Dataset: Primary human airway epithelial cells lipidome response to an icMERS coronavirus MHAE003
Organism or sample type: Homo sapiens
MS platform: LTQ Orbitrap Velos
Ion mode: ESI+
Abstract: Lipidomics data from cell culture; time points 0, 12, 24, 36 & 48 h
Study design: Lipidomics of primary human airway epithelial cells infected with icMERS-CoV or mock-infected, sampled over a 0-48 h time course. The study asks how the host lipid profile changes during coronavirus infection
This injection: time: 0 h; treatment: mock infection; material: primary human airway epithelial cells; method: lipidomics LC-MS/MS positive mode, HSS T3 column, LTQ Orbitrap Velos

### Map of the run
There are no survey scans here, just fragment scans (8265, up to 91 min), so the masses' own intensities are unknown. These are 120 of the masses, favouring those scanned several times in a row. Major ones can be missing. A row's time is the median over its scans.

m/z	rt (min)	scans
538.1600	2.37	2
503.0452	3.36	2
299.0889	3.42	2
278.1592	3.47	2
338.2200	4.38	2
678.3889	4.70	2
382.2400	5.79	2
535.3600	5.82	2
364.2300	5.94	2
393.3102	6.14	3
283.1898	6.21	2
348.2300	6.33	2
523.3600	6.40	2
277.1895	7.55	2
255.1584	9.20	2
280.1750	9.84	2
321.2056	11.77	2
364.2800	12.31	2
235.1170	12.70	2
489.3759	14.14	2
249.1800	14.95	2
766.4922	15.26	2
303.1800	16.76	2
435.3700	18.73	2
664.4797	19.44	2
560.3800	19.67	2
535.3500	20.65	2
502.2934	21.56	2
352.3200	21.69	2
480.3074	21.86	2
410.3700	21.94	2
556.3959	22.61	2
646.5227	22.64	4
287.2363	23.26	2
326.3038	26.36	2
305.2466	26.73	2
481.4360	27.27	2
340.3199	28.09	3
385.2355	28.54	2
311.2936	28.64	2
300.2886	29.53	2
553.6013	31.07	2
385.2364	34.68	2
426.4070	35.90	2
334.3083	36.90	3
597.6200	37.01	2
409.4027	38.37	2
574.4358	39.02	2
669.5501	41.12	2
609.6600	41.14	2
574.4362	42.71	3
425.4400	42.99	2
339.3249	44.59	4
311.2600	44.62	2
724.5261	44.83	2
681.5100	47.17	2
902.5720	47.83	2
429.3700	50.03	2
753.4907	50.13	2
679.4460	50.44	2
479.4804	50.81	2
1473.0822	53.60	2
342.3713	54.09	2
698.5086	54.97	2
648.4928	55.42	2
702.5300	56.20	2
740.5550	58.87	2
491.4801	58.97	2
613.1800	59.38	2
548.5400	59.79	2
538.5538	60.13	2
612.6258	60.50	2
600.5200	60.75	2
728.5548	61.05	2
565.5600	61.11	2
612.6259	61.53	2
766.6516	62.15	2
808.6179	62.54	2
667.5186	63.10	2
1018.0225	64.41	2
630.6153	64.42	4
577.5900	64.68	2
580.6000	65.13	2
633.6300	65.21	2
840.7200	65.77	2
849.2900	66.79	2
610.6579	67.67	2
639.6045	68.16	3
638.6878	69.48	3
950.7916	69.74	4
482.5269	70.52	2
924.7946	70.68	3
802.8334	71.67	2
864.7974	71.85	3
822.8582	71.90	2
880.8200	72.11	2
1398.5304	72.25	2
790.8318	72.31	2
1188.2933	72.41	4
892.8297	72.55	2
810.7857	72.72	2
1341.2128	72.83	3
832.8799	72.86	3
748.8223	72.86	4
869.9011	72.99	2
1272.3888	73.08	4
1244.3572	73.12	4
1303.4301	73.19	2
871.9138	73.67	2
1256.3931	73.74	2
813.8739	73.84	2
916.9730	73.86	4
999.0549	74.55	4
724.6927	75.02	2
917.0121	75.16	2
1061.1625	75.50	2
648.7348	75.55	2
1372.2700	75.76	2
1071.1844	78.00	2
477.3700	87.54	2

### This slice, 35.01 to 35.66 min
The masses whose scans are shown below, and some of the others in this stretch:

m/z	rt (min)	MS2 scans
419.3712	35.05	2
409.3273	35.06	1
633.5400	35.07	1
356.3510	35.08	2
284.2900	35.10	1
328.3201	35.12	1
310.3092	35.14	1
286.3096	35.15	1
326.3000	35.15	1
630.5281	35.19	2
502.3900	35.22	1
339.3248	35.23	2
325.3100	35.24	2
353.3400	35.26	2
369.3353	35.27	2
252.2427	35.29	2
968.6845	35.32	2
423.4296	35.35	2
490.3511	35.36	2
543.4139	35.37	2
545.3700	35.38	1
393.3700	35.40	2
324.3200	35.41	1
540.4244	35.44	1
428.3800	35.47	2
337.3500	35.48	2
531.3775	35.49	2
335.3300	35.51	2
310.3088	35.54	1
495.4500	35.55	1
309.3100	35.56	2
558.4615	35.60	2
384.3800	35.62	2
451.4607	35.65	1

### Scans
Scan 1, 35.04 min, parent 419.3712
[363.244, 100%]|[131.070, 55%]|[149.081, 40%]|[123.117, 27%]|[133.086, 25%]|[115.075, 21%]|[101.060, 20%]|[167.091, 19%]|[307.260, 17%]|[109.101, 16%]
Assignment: C24H51O5+; most likely C24H50O5 as [M+H]+. No structure assigned. Estimated probability 0.81.
Annotated peaks:
  m/z 101.060 C5H9O2+
  m/z 109.101 C8H13+
  m/z 115.075 C6H11O2+
  m/z 123.117 C9H15+
  m/z 131.070 C6H11O3+
  m/z 149.081 C6H13O4+
  m/z 167.091 C6H15O5+
Possible structures for C24H50O5 [M+H]+ (probability):
  CC(C)CCCCCCCCCCCCCCCOCC(O)COCC(O)CO, p=19%
  3-(2-hydroxy-3-octadecoxypropoxy)propane-1,2-diol, CCCCCCCCCCCCCCCCCCOCC(O)COCC(O)CO, p=9%
  other, p=72%

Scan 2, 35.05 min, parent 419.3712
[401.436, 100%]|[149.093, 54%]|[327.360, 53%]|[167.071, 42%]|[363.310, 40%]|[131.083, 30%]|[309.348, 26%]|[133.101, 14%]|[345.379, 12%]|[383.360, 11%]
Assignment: Ion formula probably C24H51O5+. This scan alone may not settle the call. Much of the strong signal is not assigned to this ion.

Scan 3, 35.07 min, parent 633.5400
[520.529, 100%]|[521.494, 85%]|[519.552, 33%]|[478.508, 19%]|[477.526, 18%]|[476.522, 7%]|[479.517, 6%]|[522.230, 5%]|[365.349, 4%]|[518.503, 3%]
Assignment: Reads as inorganic or metal-containing ion. Estimated probability 0.65.

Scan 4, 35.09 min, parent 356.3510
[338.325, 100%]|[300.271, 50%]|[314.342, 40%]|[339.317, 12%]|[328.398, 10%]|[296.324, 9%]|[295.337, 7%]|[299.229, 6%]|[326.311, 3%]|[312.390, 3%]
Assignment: Ion formula probably C22H46NO2+. Much of the strong signal is not assigned to this ion.

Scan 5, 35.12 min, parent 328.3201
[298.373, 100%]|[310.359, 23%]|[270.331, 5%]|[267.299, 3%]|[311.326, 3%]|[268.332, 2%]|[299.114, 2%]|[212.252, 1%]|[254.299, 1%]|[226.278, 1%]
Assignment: Composition C20H42NO2+; not identified further. This scan alone may not settle the call. Much of the strong signal is not assigned to this ion.

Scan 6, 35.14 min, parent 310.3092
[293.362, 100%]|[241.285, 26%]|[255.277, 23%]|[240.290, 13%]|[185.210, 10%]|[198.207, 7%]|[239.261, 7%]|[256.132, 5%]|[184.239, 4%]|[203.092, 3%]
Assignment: Ion formula probably C20H40NO+. This scan alone may not settle the call. Much of the strong signal is not assigned to this ion.

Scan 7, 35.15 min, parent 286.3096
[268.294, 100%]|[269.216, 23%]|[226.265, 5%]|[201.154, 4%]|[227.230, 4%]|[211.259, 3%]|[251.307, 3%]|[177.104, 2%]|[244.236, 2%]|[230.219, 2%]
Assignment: Ion formula probably C18H40NO+. This scan alone may not settle the call. Much of the strong signal is not assigned to this ion.

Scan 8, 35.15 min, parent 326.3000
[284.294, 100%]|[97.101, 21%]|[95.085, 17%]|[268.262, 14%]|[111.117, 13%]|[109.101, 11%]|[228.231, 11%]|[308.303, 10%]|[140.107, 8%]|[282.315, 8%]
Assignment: Fragments with one fitting formula: 111.117 C8H15+, 109.101 C8H13+, 97.101 C7H13+, 95.085 C7H11+. Formula: undetermined. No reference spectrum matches.

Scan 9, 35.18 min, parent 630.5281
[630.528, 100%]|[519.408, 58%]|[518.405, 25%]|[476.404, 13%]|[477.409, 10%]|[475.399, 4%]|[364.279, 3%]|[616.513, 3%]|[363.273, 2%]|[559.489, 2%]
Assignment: Reads as inorganic or metal-containing ion. This scan alone may not settle the call. Estimated probability 0.78.

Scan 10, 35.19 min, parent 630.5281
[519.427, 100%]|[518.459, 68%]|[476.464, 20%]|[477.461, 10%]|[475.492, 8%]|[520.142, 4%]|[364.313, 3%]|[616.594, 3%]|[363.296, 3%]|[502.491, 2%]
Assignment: Reads as inorganic or metal-containing ion. This scan alone may not settle the call. Estimated probability 0.78.

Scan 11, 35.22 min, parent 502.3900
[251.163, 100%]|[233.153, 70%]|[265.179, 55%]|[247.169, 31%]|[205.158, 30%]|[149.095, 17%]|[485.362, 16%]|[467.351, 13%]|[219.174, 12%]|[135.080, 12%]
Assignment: Tentative formulas, best first: C28H56NO4S+ 0.68. The first would be C28H55NO4S as [M+H]+. Assuming C28H56NO4S+: fragment formulas: 485.362 C28H53O4S+, 265.179 C16H25O3+, 251.163 C15H23O3+, 247.169 C16H23O2+, 233.153 C15H21O2+, 219.174 C15H23O+, 205.158 C14H21O+, 149.095 C10H13O+, 135.080 C9H11O+. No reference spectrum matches.

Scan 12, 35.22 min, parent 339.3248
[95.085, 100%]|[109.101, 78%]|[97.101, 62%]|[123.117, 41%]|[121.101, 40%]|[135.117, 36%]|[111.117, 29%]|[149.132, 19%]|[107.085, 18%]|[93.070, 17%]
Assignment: Composition C22H43O2+; not identified further. Estimated probability 0.98.
Annotated peaks:
  m/z 93.070 C7H9+
  m/z 95.085 C7H11+
  m/z 97.101 C7H13+
  m/z 107.085 C8H11+
  m/z 109.101 C8H13+
  m/z 111.117 C8H15+
  m/z 121.101 C9H13+
  m/z 123.117 C9H15+
  m/z 135.117 C10H15+
  m/z 149.132 C11H17+

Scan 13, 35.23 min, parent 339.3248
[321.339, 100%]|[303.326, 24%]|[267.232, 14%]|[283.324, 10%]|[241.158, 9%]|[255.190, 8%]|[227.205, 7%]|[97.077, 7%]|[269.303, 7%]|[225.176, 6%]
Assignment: Ion formula probably C22H43O2+. Much of the strong signal is not assigned to this ion.

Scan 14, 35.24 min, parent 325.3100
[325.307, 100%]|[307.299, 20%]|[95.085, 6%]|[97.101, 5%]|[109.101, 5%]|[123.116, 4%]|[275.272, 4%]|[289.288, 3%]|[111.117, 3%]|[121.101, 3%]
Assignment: C21H41O2+; most likely C21H40O2 as [M+H]+. No structure assigned. Estimated probability 0.93. Likely class: Fatty Acyls.
Annotated peaks:
  m/z 95.085 C7H11+
  m/z 97.101 C7H13+
  m/z 109.101 C8H13+
  m/z 111.117 C8H15+
  m/z 121.101 C9H13+
  m/z 123.116 C9H15+
  m/z 275.272 C20H35+
  m/z 289.288 C21H37+ (2 H2O lost)
  m/z 307.299 C21H39O+ (H2O lost)
  m/z 325.307 C21H41O2+ (precursor)

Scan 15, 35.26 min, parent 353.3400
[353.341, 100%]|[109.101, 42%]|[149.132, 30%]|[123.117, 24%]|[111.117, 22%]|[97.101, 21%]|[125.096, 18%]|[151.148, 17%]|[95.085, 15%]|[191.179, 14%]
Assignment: C23H45O2+; most likely C23H44O2 as [M+H]+. No structure assigned. Estimated probability 0.91.
Annotated peaks:
  m/z 95.085 C7H11+
  m/z 97.101 C7H13+
  m/z 109.101 C8H13+
  m/z 111.117 C8H15+
  m/z 123.117 C9H15+
  m/z 125.096 C8H13O+
  m/z 149.132 C11H17+
  m/z 151.148 C11H19+
  m/z 191.179 C14H23+
  m/z 353.341 C23H45O2+ (precursor)

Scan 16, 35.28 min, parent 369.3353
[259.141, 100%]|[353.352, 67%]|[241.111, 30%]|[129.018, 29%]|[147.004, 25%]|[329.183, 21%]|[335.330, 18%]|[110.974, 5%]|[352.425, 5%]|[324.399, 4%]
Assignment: Ion formula probably C23H45O3+. Another ion of the same compound would help confirm this. Much of the strong signal is not assigned to this ion.

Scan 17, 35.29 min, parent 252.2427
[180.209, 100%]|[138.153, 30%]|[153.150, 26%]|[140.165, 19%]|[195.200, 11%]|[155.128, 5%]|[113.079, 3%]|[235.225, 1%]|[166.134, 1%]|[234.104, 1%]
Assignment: Composition C15H30N3+; not identified further. This scan alone may not settle the call. Much of the strong signal is not assigned to this ion.

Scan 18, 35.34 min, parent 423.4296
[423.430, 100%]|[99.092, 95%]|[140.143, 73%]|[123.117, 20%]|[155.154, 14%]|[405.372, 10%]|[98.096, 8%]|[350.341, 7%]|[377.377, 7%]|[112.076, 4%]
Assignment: [M+H]+ of C27H54N2O; a weak lead is N-(2,2,6,6-tetramethylpiperidin-4-yl)octadecanamide, CCCCCCCCCCCCCCCCCC(=O)NC1CC(C)(C)NC(C)(C)C1 or something close to it. Estimated probability 0.65.
Annotated peaks:
  m/z 98.096 C6H12N+
  m/z 99.092 C5H11N2+
  m/z 112.076 C6H10NO+
  m/z 123.117 C9H15+
  m/z 140.143 C9H18N+
  m/z 155.154 C9H19N2+
  m/z 350.341 C23H44NO+ (C4H11N lost)
  m/z 377.377 C26H49O+ (CH6N2 lost)
  m/z 423.430 C27H55N2O+ (precursor)

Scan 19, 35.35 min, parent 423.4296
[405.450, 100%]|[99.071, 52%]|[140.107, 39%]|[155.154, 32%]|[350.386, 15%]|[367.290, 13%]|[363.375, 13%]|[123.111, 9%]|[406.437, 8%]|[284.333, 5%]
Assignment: Ion formula probably C27H55N2O+. This scan alone may not settle the call. Much of the strong signal is not assigned to this ion.

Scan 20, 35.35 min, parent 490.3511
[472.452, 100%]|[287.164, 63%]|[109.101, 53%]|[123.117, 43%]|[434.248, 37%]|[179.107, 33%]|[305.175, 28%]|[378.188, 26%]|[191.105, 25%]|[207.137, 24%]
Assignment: Ion formula probably C29H48NO5+. This scan alone may not settle the call. Estimated probability 0.72.
Annotated peaks:
  m/z 109.101 C8H13+
  m/z 123.117 C9H15+
  m/z 179.107 C11H15O2+
  m/z 191.105 C12H15O2+
  m/z 207.137 C13H19O2+
  m/z 287.164 C18H23O3+
  m/z 305.175 C18H25O4+ (C11H23NO lost)

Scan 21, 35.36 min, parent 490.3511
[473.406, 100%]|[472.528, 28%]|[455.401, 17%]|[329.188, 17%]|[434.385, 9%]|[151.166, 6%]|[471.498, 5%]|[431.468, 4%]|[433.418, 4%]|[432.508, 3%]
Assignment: Ion formula probably C29H48NO5+. This scan alone may not settle the call. Much of the strong signal is not assigned to this ion.

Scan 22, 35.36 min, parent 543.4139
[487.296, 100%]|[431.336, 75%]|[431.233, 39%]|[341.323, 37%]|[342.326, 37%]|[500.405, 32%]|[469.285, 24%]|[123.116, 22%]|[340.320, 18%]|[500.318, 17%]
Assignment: Fragments with one fitting formula: 123.116 C9H15+. Formula: undetermined. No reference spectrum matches.

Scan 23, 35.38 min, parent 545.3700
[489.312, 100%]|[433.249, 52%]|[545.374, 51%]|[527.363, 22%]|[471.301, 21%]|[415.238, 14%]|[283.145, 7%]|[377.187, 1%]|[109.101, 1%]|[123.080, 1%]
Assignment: Ion formula probably C33H54O4P+. Estimated probability 0.68.
Annotated peaks:
  m/z 283.145 C15H24O3P+
  m/z 415.238 C25H36O3P+ (C8H18O lost)
  m/z 433.249 C25H38O4P+ (C8H16 lost)
  m/z 471.301 C29H44O3P+ (C4H10O lost)
  m/z 489.312 C29H46O4P+ (C4H8 lost)
  m/z 527.363 C33H52O3P+ (H2O lost)
  m/z 545.374 C33H54O4P+ (precursor)

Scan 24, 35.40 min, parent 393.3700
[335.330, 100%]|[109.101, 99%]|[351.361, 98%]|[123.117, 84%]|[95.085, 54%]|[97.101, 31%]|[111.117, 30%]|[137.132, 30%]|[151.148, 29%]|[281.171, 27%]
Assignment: Precursor loses C2H2O to 351.361. Tentative formulas, best first: C26H49O2+ 0.56. Assuming C26H49O2+: fragment formulas: 351.361 C24H47O+, 335.330 C23H43O+, 151.148 C11H19+, 137.132 C10H17+, 123.117 C9H15+, 111.117 C8H15+, 109.101 C8H13+, 97.101 C7H13+, 95.085 C7H11+. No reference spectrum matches. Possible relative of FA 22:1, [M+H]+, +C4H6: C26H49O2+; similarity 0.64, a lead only.

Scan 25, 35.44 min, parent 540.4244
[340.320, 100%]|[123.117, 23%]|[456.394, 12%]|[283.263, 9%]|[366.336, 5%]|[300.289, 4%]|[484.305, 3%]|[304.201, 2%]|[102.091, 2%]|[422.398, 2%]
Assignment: C31H58NO6+; most likely C31H57NO6 as [M+H]+. No structure assigned. Estimated probability 0.92. Likely class: Fatty Acyls.
Annotated peaks:
  m/z 123.117 C9H15+
  m/z 283.263 C18H35O2+
  m/z 300.289 C18H38NO2+
  m/z 340.320 C21H42NO2+
  m/z 366.336 C23H44NO2+ (C8H14O4 lost)
Possible structures for C31H57NO6 [M+H]+ (probability):
  CCCCCCCCCCCCCCCC(=O)OCCN1C(C)(C)CC(OC(=O)CCC(=O)O)CC1(C)C (in silico), p=22%
  other, p=78%

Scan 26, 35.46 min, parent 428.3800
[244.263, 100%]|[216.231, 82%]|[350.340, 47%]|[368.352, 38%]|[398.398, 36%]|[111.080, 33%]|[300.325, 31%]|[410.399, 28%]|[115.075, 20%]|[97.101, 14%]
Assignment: Fragments with one fitting formula: 97.101 C7H13+. Formula: undetermined. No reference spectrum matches.

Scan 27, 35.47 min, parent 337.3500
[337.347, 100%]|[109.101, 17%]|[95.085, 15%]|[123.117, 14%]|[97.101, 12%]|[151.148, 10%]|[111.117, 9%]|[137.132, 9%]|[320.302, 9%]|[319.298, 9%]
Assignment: Fragments with one fitting formula: 137.132 C10H17+, 123.117 C9H15+, 111.117 C8H15+, 109.101 C8H13+, 97.101 C7H13+, 95.085 C7H11+. Formula: undetermined. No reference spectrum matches.

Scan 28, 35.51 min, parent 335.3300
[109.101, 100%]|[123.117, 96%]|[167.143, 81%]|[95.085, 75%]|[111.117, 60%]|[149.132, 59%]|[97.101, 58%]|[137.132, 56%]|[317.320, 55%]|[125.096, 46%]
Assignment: Precursor loses H2O to 317.320. Fragments with one fitting formula: 149.132 C11H17+, 137.132 C10H17+, 123.117 C9H15+, 111.117 C8H15+, 109.101 C8H13+, 97.101 C7H13+, 95.085 C7H11+. Formula: undetermined. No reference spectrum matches.

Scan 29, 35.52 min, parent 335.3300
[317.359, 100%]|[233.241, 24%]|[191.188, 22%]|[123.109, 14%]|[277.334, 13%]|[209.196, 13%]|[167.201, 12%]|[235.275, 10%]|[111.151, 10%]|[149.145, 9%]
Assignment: Composition C23H43O+; not identified further. This scan alone may not settle the call. Much of the strong signal is not assigned to this ion.

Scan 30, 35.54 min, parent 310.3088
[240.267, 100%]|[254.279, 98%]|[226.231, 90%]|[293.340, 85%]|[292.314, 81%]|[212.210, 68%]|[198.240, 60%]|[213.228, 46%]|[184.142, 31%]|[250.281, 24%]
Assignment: Ion formula probably C20H40NO+. Much of the strong signal is not assigned to this ion.

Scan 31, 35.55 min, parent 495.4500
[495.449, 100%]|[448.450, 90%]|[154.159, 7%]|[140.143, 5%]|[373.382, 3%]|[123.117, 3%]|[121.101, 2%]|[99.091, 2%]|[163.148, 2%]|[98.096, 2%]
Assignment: Tentative formulas, best first: C30H59N2O3+ 0.63. The first would be C30H58N2O3 as [M+H]+. Assuming C30H59N2O3+: assigned ions: 154.159 C10H20N+, 140.143 C9H18N+. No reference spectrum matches.

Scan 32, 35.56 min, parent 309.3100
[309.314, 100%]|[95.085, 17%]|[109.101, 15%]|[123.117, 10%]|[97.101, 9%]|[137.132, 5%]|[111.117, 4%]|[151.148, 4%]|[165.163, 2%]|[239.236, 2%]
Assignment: Fragments with one fitting formula: 109.101 C8H13+, 97.101 C7H13+, 95.085 C7H11+. Formula: undetermined. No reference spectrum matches.

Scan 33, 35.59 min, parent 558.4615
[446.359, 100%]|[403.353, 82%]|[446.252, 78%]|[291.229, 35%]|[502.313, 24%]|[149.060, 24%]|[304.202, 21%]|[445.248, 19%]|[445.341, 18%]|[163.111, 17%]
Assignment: Formula: undetermined. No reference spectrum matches.

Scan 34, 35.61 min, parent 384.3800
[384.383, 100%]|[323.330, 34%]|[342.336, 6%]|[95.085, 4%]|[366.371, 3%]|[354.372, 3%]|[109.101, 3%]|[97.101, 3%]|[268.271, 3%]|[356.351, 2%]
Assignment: Ion formula probably C24H50NO2+. Estimated probability 0.79.
Annotated peaks:
  m/z 95.085 C7H11+
  m/z 97.101 C7H13+
  m/z 109.101 C8H13+
  m/z 323.330 C22H43O+ (C2H7NO lost)
  m/z 342.336 C21H44NO2+ (C3H6 lost)
  m/z 354.372 C23H48NO+ (CH2O lost)
  m/z 356.351 C22H46NO2+ (C2H4 lost)
  m/z 366.371 C24H48NO+ (H2O lost)
  m/z 384.383 C24H50NO2+ (precursor)

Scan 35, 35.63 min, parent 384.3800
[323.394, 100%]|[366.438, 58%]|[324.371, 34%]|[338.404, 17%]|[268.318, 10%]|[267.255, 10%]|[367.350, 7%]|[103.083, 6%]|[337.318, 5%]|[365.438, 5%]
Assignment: Ion formula probably C24H50NO2+. This scan alone may not settle the call. Much of the strong signal is not assigned to this ion.

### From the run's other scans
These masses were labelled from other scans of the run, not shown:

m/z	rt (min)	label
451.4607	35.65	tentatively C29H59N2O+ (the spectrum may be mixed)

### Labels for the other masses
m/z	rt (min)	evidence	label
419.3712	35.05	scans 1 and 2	probably C24H50O5 [M+H]+
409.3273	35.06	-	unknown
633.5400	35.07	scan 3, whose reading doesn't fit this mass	unknown
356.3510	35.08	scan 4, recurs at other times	tentatively C22H46NO2+ (the spectrum may be mixed) (perhaps background, or a peak's tail)
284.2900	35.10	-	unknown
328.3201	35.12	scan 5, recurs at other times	probably C20H42NO2+ (the spectrum may be mixed) (perhaps background, or a peak's tail)
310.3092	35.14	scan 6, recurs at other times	tentatively C20H40NO+ (the spectrum may be mixed) (perhaps background, or a peak's tail)
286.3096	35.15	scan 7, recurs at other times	tentatively C18H40NO+ (the spectrum may be mixed) (perhaps background, or a peak's tail)
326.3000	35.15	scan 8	unknown
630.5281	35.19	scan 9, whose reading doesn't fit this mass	unknown
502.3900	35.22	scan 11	unknown
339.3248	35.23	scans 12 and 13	C22H43O2+
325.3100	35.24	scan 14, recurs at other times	probably C21H40O2 [M+H]+ (perhaps background, or a peak's tail)
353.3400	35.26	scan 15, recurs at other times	probably C23H44O2 [M+H]+ (perhaps background, or a peak's tail)
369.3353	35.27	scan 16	tentatively C23H45O3+ (the spectrum may be mixed)
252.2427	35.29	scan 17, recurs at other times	probably C15H30N3+ (the spectrum may be mixed) (perhaps background, or a peak's tail)
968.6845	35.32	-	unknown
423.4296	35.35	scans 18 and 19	tentatively N-(2,2,6,6-tetramethylpiperidin-4-yl)octadecanamide or an isomer, C27H54N2O [M+H]+, usually a lab contaminant
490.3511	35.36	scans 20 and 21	tentatively C29H48NO5+
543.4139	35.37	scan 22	unknown
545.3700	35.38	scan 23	tentatively C33H54O4P+
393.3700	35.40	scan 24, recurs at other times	unknown (perhaps background, or a peak's tail)
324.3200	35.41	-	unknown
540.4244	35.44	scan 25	probably C31H57NO6 [M+H]+
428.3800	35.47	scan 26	unknown
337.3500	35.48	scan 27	unknown
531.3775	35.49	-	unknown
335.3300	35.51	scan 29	probably C23H43O+ (the spectrum may be mixed)
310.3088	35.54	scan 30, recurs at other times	tentatively C20H40NO+ (the spectrum may be mixed) (perhaps background, or a peak's tail)
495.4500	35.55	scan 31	unknown
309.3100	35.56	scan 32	unknown
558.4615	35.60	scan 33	unknown
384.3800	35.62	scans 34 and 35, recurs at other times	tentatively C24H50NO2+ (perhaps background, or a peak's tail)